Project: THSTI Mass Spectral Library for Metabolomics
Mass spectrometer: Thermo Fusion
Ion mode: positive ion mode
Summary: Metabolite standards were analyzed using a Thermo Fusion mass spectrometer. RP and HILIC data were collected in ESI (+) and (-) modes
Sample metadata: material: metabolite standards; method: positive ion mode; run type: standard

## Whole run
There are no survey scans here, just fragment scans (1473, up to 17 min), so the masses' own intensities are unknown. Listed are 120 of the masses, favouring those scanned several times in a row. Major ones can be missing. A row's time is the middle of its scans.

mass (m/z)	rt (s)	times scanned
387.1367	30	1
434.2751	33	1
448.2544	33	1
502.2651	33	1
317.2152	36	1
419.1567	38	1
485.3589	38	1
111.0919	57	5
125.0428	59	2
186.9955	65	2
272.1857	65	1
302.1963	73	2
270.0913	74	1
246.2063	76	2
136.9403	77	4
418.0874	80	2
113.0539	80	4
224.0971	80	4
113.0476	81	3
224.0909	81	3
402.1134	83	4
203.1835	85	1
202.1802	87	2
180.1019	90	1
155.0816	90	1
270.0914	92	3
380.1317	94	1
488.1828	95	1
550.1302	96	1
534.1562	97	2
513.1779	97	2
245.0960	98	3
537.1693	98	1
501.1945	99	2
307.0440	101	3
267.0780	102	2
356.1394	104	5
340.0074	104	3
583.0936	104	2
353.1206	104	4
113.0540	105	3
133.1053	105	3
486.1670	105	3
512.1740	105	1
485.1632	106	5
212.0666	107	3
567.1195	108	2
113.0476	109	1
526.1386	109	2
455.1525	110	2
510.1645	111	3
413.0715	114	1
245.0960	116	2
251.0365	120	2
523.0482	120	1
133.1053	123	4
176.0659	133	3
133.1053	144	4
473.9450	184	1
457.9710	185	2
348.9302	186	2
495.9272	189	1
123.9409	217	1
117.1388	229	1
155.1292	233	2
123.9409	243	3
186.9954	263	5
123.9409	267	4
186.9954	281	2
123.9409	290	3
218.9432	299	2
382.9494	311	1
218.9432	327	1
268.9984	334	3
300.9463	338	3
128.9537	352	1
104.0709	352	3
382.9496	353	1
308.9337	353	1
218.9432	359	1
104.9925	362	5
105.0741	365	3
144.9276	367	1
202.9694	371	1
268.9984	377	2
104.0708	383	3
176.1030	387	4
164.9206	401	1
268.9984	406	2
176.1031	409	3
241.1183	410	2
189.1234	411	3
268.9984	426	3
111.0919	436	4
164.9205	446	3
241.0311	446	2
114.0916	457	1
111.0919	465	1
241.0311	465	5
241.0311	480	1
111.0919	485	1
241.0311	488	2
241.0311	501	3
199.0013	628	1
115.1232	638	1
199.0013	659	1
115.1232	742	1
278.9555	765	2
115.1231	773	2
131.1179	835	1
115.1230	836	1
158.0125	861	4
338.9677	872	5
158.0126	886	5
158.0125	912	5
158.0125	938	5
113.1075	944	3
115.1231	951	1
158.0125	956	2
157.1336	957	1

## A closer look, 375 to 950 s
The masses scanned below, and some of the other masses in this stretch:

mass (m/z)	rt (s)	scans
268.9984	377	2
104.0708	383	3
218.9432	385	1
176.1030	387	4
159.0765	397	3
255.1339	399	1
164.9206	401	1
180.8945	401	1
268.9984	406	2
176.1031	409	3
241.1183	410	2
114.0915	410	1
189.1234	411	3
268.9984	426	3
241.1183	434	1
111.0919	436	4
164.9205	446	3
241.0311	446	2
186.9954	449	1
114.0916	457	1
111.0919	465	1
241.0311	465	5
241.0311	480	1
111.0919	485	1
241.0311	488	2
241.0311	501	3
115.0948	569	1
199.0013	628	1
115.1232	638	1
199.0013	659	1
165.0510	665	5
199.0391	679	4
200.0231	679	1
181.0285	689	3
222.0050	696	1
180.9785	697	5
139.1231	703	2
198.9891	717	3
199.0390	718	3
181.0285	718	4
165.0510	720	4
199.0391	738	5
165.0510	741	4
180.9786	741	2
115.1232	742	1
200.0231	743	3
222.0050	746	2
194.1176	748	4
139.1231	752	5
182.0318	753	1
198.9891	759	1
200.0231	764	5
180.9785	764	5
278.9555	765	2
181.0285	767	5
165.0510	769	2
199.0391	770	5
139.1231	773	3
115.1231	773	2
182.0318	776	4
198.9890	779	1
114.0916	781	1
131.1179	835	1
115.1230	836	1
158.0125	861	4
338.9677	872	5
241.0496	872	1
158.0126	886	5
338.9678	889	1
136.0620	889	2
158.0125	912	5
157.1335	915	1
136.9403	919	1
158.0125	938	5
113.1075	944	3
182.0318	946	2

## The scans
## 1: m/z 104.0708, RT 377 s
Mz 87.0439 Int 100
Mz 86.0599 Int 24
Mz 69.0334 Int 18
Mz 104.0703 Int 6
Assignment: [M+H]+ of C4H9NO2, probably gamma-Aminobutyric acid, NCCCC(=O)O.
Peaks: 69.0334 C4H5O+ loss of H2O + NH3; 86.0599 C4H8NO+ loss of H2O; 87.0439 C4H7O2+ loss of NH3; 104.0703 C4H10NO2+ precursor
Possible structures for C4H9NO2 [M+H]+ (probability): 75% gamma-Aminobutyric acid, NCCCC(=O)O; 25% not listed

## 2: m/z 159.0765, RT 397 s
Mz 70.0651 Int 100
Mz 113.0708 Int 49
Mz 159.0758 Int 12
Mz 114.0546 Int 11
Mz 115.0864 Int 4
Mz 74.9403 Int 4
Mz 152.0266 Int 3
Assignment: Ion formula C6H11N2O3+; adduct and structure open. Class: Carboxylic acids and derivatives.
Peaks: 70.0651 C4H8N+ loss of C2H3NO3; 113.0708 C5H9N2O+ loss of CH2O2; 114.0546 C5H8NO2+ loss of CH3NO; 115.0864 C5H11N2O+ loss of CO2; 159.0758 C6H11N2O3+ precursor

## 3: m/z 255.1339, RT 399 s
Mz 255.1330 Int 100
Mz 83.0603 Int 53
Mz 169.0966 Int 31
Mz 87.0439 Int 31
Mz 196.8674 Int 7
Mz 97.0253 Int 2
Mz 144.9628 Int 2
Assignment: Fragments with one fitting formula: 87.0439 C4H7O2+, 83.0603 C4H7N2+.

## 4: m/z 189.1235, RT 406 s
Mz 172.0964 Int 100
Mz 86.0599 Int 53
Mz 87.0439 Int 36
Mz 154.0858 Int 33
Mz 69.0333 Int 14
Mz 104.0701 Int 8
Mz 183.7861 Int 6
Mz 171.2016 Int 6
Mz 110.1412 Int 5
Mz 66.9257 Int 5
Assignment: Ion C8H17N2O3+, likely [M+H]+ of C8H16N2O3; structure open. Class: Carboxylic acids and derivatives.
Peaks: 69.0333 C4H5O+; 86.0599 C4H8NO+; 87.0439 C4H7O2+; 104.0701 C4H10NO2+ loss of C4H7NO; 154.0858 C8H12NO2+ loss of H2O + NH3; 172.0964 C8H14NO3+ loss of NH3
Possible structures for C8H16N2O3 [M+H]+ (probability): 45% 4-(4-aminobutanoylamino)butanoic acid, NCCCC(=O)NCCCC(=O)O; 7% CC(CC(N)=O)NC(C)(C)C(=O)O; 48% not listed

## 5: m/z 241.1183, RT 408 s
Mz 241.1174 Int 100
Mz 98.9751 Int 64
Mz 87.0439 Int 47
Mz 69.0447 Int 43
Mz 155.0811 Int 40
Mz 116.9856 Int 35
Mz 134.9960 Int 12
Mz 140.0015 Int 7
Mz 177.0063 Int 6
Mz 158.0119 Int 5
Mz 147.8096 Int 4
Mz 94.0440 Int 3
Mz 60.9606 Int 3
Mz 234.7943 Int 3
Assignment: Fragments with one fitting formula: 87.0439 C4H7O2+, 69.0447 C3H5N2+.

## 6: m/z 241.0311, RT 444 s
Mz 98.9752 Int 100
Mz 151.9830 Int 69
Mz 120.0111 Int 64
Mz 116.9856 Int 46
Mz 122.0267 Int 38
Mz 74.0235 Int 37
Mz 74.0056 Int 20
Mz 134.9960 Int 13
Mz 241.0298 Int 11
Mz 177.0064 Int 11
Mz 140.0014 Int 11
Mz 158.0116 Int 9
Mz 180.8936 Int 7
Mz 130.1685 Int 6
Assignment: [M+H]+ of C6H12N2O4S2: Cystine, NC(CSSCC(N)C(=O)O)C(=O)O. Class: Carboxylic acids and derivatives.
Peaks: 74.0056 C2H4NS+; 74.0235 C2H4NO2+; 98.9752 H3O4S+; 120.0111 C3H6NO2S+; 122.0267 C3H8NO2S+; 140.0014 C2H6NO4S+; 151.9830 C3H6NO2S2+ loss of C3H7NO2; 241.0298 C6H13N2O4S2+ precursor
Possible structures for C6H12N2O4S2 [M+H]+ (probability): 95% Cystine, NC(CSSCC(N)C(=O)O)C(=O)O; 5% not listed

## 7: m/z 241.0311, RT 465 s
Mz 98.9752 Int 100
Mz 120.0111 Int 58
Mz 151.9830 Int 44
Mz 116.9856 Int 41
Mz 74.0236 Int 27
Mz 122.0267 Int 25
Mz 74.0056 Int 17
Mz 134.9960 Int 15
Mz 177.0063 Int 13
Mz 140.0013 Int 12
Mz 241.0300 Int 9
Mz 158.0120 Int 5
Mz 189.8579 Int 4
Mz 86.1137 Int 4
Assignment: [M+H]+ of C6H12N2O4S2: Cystine, NC(CSSCC(N)C(=O)O)C(=O)O. Class: Carboxylic acids and derivatives.
Peaks: 74.0056 C2H4NS+; 74.0236 C2H4NO2+; 98.9752 H3O4S+; 120.0111 C3H6NO2S+; 122.0267 C3H8NO2S+; 140.0013 C2H6NO4S+; 151.9830 C3H6NO2S2+ loss of C3H7NO2; 241.0300 C6H13N2O4S2+ precursor
Possible structures for C6H12N2O4S2 [M+H]+ (probability): 95% Cystine, NC(CSSCC(N)C(=O)O)C(=O)O; 5% not listed

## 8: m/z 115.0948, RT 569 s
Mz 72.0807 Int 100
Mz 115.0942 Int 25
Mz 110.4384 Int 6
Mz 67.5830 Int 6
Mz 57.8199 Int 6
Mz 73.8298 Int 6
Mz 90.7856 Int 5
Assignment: [M+H]+ of C6H11NO; best candidate, uncertain: Caprolactam, OC1=NCCCCC1. What was isolated is the M+1 isotope of that ion.

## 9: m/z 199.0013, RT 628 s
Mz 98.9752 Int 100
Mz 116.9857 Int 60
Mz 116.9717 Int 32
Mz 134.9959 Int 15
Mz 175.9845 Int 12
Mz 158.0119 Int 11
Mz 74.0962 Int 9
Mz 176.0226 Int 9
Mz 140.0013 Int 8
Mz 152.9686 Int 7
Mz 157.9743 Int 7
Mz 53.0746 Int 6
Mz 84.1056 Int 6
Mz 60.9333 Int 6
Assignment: Likely inorganic or metal-containing ion.

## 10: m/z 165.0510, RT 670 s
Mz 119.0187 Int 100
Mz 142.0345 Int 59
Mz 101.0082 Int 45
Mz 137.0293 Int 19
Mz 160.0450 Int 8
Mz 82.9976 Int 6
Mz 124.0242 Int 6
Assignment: Reads as magnesium adduct ion (MgC6H9N2O2+).

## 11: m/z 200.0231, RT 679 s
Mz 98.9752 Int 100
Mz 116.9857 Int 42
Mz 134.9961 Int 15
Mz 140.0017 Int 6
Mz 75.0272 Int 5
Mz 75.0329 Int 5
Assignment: Likely inorganic or metal-containing ion.

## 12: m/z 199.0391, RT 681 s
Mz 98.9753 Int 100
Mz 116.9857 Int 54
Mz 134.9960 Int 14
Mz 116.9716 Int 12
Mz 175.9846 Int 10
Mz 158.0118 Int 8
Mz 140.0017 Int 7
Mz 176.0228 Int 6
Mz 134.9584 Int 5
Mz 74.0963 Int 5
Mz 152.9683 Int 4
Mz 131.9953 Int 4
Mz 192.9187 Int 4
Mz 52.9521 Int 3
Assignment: Likely inorganic or metal-containing ion.

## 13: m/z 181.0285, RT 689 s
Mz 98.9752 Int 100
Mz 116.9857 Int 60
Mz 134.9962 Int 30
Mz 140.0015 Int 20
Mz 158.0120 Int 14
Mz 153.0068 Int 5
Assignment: Reads as calcium adduct ion (CaC6H9N2O2+).

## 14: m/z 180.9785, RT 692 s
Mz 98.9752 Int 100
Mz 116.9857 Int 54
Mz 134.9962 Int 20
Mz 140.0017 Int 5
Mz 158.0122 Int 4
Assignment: Likely inorganic or metal-containing ion.

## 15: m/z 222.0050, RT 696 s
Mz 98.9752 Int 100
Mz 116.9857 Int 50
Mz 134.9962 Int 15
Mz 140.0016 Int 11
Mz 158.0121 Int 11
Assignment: Reads as calcium adduct ion (CaC5H10O7+).

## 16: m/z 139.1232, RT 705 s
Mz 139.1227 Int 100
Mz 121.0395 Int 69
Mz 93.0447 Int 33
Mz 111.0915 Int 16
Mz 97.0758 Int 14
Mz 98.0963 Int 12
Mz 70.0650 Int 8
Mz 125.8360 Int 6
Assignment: Tentative composition C8H15N2+.

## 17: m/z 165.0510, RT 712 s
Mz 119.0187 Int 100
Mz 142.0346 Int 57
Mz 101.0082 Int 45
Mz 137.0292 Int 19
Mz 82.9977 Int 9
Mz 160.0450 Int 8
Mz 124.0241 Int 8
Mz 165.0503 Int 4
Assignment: Reads as magnesium adduct ion (MgC6H9N2O2+).

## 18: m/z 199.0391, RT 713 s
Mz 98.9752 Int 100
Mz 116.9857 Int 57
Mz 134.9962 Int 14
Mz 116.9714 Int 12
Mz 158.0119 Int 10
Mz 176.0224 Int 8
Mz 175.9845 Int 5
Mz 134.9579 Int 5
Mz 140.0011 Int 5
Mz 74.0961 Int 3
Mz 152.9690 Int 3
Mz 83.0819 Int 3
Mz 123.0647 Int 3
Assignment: Likely inorganic or metal-containing ion.

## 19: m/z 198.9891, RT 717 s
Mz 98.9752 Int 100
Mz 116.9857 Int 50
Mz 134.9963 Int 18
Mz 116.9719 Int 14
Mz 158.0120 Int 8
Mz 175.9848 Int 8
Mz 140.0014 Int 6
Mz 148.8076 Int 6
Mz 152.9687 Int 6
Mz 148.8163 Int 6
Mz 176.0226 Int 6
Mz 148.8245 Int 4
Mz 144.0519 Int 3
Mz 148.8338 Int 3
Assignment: Reads as calcium adduct ion (CaC4H8O5Na+).

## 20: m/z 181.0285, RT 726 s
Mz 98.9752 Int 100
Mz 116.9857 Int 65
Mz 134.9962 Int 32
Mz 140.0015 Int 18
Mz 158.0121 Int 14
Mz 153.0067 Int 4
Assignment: Reads as calcium adduct ion (CaC6H9N2O2+).

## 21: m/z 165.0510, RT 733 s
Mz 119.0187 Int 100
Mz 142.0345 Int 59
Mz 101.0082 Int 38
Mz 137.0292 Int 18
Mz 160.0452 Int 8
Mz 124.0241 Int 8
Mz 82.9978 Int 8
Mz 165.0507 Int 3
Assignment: Reads as magnesium adduct ion (MgC6H9N2O2+).

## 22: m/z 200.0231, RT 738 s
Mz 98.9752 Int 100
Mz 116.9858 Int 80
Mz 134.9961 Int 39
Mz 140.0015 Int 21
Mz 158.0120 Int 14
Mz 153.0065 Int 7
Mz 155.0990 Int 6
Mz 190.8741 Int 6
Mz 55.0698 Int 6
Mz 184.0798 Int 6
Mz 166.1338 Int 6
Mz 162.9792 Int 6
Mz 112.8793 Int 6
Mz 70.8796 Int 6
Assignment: Likely inorganic or metal-containing ion.

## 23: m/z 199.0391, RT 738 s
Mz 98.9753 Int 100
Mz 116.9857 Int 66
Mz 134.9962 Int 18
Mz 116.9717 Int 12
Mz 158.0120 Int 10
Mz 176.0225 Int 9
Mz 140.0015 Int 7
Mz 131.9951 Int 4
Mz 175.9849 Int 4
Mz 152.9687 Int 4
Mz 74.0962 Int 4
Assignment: Likely inorganic or metal-containing ion.

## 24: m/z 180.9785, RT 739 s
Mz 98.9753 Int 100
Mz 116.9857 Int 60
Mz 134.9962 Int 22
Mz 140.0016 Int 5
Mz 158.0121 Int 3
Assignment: Likely inorganic or metal-containing ion.

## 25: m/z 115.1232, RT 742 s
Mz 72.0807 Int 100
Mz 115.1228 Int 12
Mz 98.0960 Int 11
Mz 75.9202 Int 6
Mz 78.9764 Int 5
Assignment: Ion C6H15N2+, likely [M+H]+ of C6H14N2; structure open.
Peaks: 72.0807 C4H10N+ loss of C2H5N; 98.0960 C6H12N+ loss of NH3; 115.1228 C6H15N2+ precursor

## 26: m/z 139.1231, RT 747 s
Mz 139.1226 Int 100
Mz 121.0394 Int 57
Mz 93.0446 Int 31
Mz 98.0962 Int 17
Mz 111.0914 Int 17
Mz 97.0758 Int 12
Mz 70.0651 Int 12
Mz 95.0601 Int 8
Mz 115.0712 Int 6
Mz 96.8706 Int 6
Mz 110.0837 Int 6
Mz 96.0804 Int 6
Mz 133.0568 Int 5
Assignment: Tentative composition C8H15N2+.

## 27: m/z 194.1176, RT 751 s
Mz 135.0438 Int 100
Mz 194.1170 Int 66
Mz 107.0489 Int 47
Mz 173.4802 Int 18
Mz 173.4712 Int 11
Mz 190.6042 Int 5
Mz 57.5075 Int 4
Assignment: Ion formula C11H16NO2+; adduct and structure open.
Peaks: 107.0489 C7H7O+ loss of C4H9NO; 135.0438 C8H7O2+ loss of C3H9N; 194.1170 C11H16NO2+ precursor

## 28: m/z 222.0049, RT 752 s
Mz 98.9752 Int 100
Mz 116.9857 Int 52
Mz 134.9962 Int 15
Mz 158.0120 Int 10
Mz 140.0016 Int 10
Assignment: Reads as calcium adduct ion (CaC5H10O7+).

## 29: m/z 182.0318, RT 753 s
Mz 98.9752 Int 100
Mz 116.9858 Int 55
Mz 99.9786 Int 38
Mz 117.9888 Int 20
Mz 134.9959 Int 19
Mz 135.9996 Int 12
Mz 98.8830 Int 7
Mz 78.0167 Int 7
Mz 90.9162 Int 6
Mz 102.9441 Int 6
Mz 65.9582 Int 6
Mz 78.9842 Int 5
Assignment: Likely inorganic or metal-containing ion.

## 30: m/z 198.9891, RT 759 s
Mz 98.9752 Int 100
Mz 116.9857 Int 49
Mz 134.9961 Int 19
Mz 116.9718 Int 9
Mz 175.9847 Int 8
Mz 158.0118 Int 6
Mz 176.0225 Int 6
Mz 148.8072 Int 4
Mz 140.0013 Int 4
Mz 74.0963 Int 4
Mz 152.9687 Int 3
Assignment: Reads as calcium adduct ion (CaC4H8O5Na+).

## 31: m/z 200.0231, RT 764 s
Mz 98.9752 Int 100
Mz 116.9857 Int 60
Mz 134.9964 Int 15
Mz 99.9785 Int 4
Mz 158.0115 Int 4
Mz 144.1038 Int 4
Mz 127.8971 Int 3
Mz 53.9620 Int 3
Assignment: Likely inorganic or metal-containing ion.

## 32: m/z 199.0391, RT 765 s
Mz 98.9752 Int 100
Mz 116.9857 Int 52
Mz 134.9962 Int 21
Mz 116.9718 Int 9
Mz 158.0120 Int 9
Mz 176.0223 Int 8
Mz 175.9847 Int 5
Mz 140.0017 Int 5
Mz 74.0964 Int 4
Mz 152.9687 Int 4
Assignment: Likely inorganic or metal-containing ion.

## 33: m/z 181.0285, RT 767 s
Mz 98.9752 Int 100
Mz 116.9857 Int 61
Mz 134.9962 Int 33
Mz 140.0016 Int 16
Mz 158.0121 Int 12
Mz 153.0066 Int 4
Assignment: Reads as calcium adduct ion (CaC6H9N2O2+).

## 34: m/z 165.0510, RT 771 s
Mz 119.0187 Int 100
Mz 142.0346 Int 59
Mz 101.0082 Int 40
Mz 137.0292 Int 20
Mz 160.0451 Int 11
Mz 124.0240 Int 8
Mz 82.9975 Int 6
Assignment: Reads as magnesium adduct ion (MgC6H9N2O2+).

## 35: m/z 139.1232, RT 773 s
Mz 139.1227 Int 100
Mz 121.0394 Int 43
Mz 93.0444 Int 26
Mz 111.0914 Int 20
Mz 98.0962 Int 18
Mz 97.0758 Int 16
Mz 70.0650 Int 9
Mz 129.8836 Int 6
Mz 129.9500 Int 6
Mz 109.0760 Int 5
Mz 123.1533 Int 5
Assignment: Tentative composition C8H15N2+.

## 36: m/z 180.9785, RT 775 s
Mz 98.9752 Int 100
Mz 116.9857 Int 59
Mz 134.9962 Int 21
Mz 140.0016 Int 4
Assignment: Likely inorganic or metal-containing ion.

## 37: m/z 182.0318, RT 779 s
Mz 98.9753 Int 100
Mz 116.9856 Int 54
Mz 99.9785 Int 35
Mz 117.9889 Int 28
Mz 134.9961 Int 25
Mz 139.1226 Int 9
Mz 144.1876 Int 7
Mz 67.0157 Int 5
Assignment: Likely inorganic or metal-containing ion.

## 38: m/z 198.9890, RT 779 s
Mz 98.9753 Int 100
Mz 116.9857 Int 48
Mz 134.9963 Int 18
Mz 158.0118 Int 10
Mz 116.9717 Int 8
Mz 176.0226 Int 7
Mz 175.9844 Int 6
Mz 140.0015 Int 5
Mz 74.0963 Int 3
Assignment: Reads as calcium adduct ion (CaC4H8O5Na+).

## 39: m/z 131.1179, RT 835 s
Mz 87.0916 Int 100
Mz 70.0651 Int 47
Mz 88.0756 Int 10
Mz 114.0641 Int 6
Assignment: Ion C6H15N2O+, likely [M+H]+ of C6H14N2O; structure open.
Peaks: 70.0651 C4H8N+ loss of C2H7NO; 87.0916 C4H11N2+ loss of C2H4O; 88.0756 C4H10NO+ loss of C2H5N

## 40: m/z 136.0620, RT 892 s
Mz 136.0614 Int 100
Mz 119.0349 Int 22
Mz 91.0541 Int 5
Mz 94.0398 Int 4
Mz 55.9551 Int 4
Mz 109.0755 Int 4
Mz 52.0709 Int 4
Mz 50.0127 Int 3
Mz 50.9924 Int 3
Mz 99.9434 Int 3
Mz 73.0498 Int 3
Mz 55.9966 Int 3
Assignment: Ion formula C5H6N5+; adduct and structure open.

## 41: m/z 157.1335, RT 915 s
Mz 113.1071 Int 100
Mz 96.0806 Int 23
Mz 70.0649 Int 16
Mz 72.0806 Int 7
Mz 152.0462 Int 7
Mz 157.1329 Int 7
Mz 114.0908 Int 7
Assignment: Ion C8H17N2O+, likely [M+H]+ of C8H16N2O; structure open.
Peaks: 70.0649 C4H8N+ loss of C4H9NO; 72.0806 C4H10N+ loss of C4H7NO; 96.0806 C6H10N+ loss of C2H7NO; 113.1071 C6H13N2+ loss of C2H4O; 114.0908 C6H12NO+ loss of C2H5N; 157.1329 C8H17N2O+ precursor

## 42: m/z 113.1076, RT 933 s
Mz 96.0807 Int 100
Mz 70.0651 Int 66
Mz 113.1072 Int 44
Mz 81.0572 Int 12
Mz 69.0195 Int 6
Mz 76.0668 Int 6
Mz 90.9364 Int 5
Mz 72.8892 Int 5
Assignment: Ion formula C6H13N2+; adduct and structure open.
Peaks: 70.0651 C4H8N+ loss of C2H5N; 96.0807 C6H10N+ loss of NH3; 113.1072 C6H13N2+ precursor

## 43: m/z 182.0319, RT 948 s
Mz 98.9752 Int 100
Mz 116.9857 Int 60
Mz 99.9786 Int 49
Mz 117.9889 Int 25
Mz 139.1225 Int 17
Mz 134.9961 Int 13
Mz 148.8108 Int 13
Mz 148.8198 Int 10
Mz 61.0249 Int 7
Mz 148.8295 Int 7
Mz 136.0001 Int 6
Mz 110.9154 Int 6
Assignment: Likely inorganic or metal-containing ion.

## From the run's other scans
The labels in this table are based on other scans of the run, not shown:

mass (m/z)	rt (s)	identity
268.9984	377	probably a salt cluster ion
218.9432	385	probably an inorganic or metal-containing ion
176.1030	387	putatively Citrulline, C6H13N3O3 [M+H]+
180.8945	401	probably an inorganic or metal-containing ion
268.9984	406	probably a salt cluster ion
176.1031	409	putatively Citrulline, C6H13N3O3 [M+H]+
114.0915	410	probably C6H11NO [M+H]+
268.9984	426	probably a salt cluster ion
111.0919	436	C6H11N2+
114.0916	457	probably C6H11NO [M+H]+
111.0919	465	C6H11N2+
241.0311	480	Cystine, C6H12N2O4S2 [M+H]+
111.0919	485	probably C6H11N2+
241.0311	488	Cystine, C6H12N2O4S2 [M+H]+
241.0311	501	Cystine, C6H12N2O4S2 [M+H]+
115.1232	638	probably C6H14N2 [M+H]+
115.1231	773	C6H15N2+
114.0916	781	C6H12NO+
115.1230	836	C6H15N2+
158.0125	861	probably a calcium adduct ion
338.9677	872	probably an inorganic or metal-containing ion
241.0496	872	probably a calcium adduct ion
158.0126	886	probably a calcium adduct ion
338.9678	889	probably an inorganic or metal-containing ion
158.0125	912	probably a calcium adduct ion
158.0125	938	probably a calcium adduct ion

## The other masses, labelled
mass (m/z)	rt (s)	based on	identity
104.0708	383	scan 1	likely gamma-Aminobutyric acid, C4H9NO2 [M+H]+
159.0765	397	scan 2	C6H11N2O3+
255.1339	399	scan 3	unknown
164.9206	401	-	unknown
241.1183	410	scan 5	unknown
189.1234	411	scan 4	probably C8H16N2O3 [M+H]+
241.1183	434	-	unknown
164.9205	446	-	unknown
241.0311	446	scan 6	Cystine, C6H12N2O4S2 [M+H]+
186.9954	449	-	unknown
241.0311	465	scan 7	Cystine, C6H12N2O4S2 [M+H]+
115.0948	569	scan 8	perhaps an isotope peak of C6H12NO+
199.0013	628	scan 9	probably an inorganic or metal-containing ion
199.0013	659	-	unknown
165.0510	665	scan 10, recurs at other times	probably a magnesium adduct ion (perhaps background, or a peak's tail)
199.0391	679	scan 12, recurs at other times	probably an inorganic or metal-containing ion (perhaps background, or a peak's tail)
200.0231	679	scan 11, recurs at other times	probably an inorganic or metal-containing ion (perhaps background, or a peak's tail)
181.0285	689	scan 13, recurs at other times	probably a calcium adduct ion (perhaps background, or a peak's tail)
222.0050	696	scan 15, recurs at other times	probably a calcium adduct ion (perhaps background, or a peak's tail)
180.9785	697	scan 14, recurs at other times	probably an inorganic or metal-containing ion (perhaps background, or a peak's tail)
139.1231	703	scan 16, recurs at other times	tentatively C8H15N2+ (perhaps background, or a peak's tail)
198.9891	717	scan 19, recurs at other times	probably a calcium adduct ion (perhaps background, or a peak's tail)
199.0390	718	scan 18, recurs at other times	probably an inorganic or metal-containing ion (perhaps background, or a peak's tail)
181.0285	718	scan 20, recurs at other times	probably a calcium adduct ion (perhaps background, or a peak's tail)
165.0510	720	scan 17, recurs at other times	probably a magnesium adduct ion (perhaps background, or a peak's tail)
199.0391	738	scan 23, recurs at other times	probably an inorganic or metal-containing ion (perhaps background, or a peak's tail)
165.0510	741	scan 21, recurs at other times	probably a magnesium adduct ion (perhaps background, or a peak's tail)
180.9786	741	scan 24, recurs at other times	probably an inorganic or metal-containing ion (perhaps background, or a peak's tail)
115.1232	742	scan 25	probably C6H14N2 [M+H]+
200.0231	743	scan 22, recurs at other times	probably an inorganic or metal-containing ion (perhaps background, or a peak's tail)
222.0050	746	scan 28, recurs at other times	probably a calcium adduct ion (perhaps background, or a peak's tail)
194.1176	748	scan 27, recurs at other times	C11H16NO2+ (perhaps background, or a peak's tail)
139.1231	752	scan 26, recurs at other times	tentatively C8H15N2+ (perhaps background, or a peak's tail)
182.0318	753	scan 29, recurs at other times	probably an inorganic or metal-containing ion (perhaps background, or a peak's tail)
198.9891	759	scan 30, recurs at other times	probably a calcium adduct ion (perhaps background, or a peak's tail)
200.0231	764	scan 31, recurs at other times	probably an inorganic or metal-containing ion (perhaps background, or a peak's tail)
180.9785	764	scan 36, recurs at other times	probably an inorganic or metal-containing ion (perhaps background, or a peak's tail)
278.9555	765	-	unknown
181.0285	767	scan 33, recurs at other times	probably a calcium adduct ion (perhaps background, or a peak's tail)
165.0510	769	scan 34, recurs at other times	probably a magnesium adduct ion (perhaps background, or a peak's tail)
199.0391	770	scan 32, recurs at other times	probably an inorganic or metal-containing ion (perhaps background, or a peak's tail)
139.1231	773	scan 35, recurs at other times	tentatively C8H15N2+ (perhaps background, or a peak's tail)
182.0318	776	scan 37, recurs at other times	probably an inorganic or metal-containing ion (perhaps background, or a peak's tail)
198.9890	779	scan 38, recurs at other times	probably a calcium adduct ion (perhaps background, or a peak's tail)
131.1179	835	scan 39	probably C6H14N2O [M+H]+
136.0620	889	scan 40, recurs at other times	probably C5H6N5+ (perhaps background, or a peak's tail)
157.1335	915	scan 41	probably C8H16N2O [M+H]+
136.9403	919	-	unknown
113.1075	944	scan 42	C6H13N2+
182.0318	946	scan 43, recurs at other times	probably an inorganic or metal-containing ion (perhaps background, or a peak's tail)